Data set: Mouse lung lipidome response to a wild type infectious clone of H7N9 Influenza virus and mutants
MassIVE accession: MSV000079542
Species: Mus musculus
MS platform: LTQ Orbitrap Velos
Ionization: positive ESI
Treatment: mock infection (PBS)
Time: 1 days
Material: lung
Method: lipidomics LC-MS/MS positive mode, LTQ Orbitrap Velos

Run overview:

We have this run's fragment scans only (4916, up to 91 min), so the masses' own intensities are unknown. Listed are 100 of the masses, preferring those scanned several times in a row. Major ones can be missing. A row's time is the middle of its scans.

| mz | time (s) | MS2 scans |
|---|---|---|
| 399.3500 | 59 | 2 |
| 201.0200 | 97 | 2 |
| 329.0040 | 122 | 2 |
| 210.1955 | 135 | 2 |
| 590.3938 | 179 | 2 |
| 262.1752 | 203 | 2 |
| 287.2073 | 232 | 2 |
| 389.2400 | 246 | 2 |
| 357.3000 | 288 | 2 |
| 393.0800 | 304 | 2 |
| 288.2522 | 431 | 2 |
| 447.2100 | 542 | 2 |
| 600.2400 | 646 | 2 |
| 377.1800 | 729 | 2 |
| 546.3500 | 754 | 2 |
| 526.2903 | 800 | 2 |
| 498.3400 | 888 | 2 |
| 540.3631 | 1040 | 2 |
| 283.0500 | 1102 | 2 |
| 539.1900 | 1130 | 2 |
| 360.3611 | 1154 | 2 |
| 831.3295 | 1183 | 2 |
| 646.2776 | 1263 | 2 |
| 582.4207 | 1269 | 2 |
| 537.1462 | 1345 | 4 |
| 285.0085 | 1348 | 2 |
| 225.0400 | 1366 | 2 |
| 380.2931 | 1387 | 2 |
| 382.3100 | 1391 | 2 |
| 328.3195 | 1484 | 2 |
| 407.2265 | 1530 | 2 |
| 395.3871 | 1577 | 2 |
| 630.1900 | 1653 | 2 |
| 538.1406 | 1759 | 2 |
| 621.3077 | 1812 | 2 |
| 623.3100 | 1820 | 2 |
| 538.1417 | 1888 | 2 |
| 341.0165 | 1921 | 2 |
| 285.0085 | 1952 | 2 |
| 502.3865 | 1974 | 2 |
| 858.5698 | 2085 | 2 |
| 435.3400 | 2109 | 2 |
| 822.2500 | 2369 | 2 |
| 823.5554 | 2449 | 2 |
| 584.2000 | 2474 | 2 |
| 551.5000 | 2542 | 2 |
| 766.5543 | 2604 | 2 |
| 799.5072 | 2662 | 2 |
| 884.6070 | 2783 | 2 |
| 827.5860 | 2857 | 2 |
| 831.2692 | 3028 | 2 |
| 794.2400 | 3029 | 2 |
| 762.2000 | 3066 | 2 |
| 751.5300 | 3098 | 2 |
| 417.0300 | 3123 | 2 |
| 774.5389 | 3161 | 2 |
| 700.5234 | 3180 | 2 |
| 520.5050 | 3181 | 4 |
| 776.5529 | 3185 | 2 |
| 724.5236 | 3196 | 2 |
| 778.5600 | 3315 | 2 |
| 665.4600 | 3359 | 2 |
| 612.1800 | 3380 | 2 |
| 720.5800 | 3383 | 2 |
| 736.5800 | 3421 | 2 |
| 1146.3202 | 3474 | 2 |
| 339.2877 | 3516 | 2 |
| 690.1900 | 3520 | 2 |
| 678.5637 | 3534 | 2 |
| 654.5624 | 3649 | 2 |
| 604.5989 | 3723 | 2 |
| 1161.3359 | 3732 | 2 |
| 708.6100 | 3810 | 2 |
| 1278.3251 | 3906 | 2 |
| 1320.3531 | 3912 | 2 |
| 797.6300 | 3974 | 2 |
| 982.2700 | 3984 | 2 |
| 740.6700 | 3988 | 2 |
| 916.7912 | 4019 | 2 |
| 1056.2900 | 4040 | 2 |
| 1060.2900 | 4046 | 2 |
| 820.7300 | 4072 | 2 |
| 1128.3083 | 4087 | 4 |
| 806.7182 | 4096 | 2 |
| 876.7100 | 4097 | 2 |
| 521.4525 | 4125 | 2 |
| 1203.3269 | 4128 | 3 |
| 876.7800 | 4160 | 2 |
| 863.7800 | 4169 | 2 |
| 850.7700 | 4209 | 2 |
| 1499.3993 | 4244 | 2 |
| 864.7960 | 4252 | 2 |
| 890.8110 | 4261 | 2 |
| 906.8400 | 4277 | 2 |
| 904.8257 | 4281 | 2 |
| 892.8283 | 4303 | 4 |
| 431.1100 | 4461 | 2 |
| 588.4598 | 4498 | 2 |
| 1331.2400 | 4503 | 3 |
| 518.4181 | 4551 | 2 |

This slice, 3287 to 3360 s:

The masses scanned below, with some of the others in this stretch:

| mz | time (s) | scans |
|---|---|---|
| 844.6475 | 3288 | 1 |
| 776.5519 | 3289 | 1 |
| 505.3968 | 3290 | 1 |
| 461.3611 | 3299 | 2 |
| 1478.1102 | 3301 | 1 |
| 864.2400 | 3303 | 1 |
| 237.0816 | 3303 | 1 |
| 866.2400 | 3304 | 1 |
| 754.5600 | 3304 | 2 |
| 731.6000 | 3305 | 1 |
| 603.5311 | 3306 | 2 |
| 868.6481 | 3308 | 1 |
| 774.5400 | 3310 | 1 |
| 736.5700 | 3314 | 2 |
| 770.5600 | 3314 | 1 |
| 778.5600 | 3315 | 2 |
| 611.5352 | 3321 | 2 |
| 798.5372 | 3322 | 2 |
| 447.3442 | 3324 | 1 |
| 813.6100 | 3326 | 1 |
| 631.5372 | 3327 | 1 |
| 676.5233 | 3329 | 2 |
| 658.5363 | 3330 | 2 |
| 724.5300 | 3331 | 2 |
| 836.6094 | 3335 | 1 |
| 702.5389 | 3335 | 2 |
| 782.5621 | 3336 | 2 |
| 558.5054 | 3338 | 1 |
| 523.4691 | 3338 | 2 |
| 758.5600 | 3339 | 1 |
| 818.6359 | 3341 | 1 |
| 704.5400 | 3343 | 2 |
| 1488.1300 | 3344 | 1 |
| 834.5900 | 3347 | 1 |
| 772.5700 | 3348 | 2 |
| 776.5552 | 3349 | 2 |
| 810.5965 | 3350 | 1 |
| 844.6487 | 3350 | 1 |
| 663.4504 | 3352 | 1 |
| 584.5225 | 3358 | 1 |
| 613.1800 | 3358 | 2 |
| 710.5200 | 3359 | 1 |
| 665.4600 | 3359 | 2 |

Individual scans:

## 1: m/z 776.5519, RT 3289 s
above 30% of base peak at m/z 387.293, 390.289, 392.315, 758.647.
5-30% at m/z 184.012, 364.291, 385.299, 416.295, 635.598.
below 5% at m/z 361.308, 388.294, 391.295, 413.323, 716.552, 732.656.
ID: A weak lead: PE 40:5, C45H80NO8P, [M+H-H2O]+. A better scan would help confirm this. Estimated probability 0.63.
Fragment ions: 392.315: C24H42NO3+

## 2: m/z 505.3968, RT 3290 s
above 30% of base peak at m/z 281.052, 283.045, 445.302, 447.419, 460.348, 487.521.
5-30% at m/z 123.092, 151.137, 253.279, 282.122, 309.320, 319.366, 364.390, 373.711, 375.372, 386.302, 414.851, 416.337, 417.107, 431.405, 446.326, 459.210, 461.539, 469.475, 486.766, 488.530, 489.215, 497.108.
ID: Losses from the precursor: C3H9N to 446.326. By mass alone: 123.092 C7H11N2+. No confident formula. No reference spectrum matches.

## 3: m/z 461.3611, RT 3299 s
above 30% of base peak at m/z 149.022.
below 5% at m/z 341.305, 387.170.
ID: Ion C29H49O4+, likely [M+H]+ of C29H48O4; structure open. Estimated probability 0.88. Class: Benzene and substituted derivatives.
Possible structures for C29H48O4 [M+H]+ (probability): 1-O-decyl 2-O-undecyl benzene-1,2-dicarboxylate, CCCCCCCCCCCOC(=O)c1ccccc1C(=O)OCCCCCCCCCC 0.19; 2-henicosoxycarbonylbenzoic acid, CCCCCCCCCCCCCCCCCCCCCOC(=O)c1ccccc1C(=O)O 0.07; 1-O-decyl 2-O-(9-methyldecyl) benzene-1,2-dicarboxylate, CCCCCCCCCCOC(=O)c1ccccc1C(=O)OCCCCCCCCC(C)C 0.03; not listed 0.71
Fragment ions: 149.022: C8H5O3+

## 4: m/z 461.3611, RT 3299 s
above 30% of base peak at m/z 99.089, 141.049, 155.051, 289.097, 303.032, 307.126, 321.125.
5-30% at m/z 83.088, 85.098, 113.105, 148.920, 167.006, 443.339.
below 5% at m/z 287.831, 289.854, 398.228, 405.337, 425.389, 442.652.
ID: Ion formula C29H49O4+; adduct and structure open. A better scan would help confirm this. Some main peaks are unassigned, so the spectrum may be mixed.

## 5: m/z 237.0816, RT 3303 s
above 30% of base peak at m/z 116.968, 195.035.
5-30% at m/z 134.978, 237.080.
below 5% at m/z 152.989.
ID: Likely inorganic or metal-containing ion. Estimated probability 0.93.

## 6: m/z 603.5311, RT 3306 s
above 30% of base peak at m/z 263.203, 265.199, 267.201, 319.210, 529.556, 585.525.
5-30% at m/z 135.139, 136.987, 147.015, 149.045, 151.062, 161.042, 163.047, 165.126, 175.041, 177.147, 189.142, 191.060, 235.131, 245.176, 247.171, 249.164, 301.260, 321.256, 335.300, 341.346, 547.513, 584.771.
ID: Ion formula probably C39H71O4+. Some main peaks are unassigned, so the spectrum may be mixed.

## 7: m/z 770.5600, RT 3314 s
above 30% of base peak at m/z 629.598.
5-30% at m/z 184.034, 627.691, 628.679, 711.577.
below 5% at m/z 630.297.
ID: A weak lead: PC 33:0, C41H82NO8P, [M+Na]+. Another ion of the same compound would help confirm this. Estimated probability 0.70.
Fragment ions: 629.598: C39H82O3P+ loss of C2NNaO5

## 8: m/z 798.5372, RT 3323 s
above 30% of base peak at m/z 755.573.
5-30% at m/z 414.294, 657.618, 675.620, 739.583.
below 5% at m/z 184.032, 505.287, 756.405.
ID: Ion formula C45H78NNaO7P+; adduct and structure open. A better scan would help confirm this.

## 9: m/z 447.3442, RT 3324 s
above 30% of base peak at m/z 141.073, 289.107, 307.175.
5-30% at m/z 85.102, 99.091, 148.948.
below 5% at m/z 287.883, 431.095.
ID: Ion formula probably C28H47O4+. A better scan would help confirm this. Some main peaks are unassigned, so the spectrum may be mixed.

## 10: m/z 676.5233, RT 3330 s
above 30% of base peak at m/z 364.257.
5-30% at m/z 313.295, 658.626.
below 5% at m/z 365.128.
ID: Ion formula C37H75NO7P+; adduct and structure open. Some main peaks are unassigned, so the spectrum may be mixed.

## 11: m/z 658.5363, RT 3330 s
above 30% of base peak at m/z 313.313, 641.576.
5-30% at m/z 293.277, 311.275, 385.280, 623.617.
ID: Ion formula C41H72NO5+; adduct and structure open. A better scan would help confirm this. Some main peaks are unassigned, so the spectrum may be mixed.

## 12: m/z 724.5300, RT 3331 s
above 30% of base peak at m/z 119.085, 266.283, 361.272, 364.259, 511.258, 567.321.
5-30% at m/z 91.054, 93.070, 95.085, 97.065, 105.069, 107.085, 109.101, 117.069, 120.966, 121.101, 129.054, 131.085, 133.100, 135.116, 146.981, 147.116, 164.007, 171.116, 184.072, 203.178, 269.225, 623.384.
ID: By mass alone: 171.116 C13H15+, 147.116 C11H15+, 135.116 C10H15+, 133.100 C10H13+, 131.085 C10H11+, 121.101 C9H13+, 119.085 C9H11+, 117.069 C9H9+, 109.101 C8H13+, 107.085 C8H11+, 105.069 C8H9+, 97.065 C6H9O+, 95.085 C7H11+, 93.070 C7H9+, 91.054 C7H7+. No confident formula. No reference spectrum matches.

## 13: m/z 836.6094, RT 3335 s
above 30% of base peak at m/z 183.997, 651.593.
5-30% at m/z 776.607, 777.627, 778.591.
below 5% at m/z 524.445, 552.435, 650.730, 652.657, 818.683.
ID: Ion formula probably C48H87NO8P+. A better scan would help confirm this.

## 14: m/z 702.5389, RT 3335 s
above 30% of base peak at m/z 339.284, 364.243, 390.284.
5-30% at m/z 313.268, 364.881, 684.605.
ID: Ion formula probably C39H77NO7P+.

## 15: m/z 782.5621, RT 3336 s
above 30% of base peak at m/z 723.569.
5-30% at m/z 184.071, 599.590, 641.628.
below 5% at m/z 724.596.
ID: Ion formula C42H82NNaO8P+; adduct and structure open. A better scan would help confirm this.

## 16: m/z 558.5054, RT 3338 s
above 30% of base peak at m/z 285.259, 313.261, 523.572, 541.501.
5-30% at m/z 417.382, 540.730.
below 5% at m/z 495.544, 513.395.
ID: Ion formula probably C33H68NO5+. A better scan would help confirm this. Some main peaks are unassigned, so the spectrum may be mixed.

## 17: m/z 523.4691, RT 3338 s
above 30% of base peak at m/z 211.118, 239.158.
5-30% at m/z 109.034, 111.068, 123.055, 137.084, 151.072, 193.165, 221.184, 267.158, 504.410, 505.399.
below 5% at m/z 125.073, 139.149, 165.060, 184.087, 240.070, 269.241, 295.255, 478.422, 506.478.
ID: Ion formula C33H63O4+; adduct and structure open. A better scan would help confirm this.

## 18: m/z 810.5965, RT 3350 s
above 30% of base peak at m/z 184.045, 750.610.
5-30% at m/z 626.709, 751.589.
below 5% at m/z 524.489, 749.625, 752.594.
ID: Ion formula probably C46H85NO8P+. A better scan would help confirm this.

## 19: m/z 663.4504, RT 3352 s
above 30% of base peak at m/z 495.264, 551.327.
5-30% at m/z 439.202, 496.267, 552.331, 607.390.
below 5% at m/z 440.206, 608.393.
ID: Likely Tris(2,4-di-tert-butylphenyl)phosphate, CC(C)(C)c1ccc(OP(=O)(Oc2ccc(C(C)(C)C)cc2C(C)(C)C)Oc2ccc(C(C)(C)C)cc2C(C)(C)C)c(C(C)(C)C)c1 (C42H63O4P, [M+H]+). Estimated probability 0.84.
Possible structures for C42H63O4P [M+H]+ (probability): Tris(2,4-di-tert-butylphenyl)phosphate, CC(C)(C)c1ccc(OP(=O)(Oc2ccc(C(C)(C)C)cc2C(C)(C)C)Oc2ccc(C(C)(C)C)cc2C(C)(C)C)c(C(C)(C)C)c1 0.84; not listed 0.16
Fragment ions: 439.202: C26H32O4P+; 495.264: C30H40O4P+ loss of C12H24; 551.327: C34H48O4P+ loss of C8H16; 607.390: C38H56O4P+ loss of C4H8

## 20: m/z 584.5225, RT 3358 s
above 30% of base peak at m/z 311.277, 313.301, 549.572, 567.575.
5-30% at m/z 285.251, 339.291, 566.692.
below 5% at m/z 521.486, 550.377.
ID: Ion formula probably C35H70NO5+. Some main peaks are unassigned, so the spectrum may be mixed.

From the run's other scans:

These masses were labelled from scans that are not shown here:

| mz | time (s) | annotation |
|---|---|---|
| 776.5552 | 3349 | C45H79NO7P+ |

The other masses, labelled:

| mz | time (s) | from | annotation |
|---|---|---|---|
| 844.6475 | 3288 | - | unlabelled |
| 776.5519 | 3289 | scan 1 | tentatively PE 40:5, C45H80NO8P [M+H-H2O]+ |
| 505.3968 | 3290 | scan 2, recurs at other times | unlabelled (perhaps background, or a peak's tail) |
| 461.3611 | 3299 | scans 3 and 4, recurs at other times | probably C29H48O4 [M+H]+ (perhaps background, or a peak's tail) |
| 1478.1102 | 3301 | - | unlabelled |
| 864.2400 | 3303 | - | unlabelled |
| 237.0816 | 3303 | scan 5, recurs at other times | probably an inorganic or metal-containing ion (perhaps background, or a peak's tail) |
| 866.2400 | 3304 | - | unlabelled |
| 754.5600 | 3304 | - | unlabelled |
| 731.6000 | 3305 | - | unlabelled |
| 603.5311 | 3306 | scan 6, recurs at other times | tentatively C39H71O4+ (the spectrum may be mixed) (perhaps background, or a peak's tail) |
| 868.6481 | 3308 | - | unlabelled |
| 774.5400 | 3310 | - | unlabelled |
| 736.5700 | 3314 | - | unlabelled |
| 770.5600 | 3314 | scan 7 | tentatively PC 33:0, C41H82NO8P [M+Na]+ |
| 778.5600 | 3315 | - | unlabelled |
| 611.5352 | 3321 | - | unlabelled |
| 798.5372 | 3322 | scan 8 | probably C45H78NNaO7P+ |
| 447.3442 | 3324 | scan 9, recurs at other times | tentatively C28H47O4+ (the spectrum may be mixed) (perhaps background, or a peak's tail) |
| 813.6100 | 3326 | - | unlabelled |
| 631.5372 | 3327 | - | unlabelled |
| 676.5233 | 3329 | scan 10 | probably C37H75NO7P+ (the spectrum may be mixed) |
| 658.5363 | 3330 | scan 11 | probably C41H72NO5+ (the spectrum may be mixed) |
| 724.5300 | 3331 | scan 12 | unlabelled |
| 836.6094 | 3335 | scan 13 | tentatively C48H87NO8P+ |
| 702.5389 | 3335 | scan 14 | tentatively C39H77NO7P+ |
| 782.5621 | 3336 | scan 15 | probably C42H82NNaO8P+ |
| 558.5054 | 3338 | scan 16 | tentatively C33H68NO5+ (the spectrum may be mixed) |
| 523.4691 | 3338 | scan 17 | probably C33H63O4+ |
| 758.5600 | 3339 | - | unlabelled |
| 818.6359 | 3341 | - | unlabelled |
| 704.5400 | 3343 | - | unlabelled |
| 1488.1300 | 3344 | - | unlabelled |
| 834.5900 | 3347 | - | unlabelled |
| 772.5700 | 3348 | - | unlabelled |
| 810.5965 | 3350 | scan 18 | tentatively C46H85NO8P+ |
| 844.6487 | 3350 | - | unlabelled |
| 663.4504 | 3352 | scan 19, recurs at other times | likely Tris(2,4-di-tert-butylphenyl)phosphate, C42H63O4P [M+H]+, usually a lab contaminant (perhaps background, or a peak's tail) |
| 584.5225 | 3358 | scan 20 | tentatively C35H70NO5+ (the spectrum may be mixed) |
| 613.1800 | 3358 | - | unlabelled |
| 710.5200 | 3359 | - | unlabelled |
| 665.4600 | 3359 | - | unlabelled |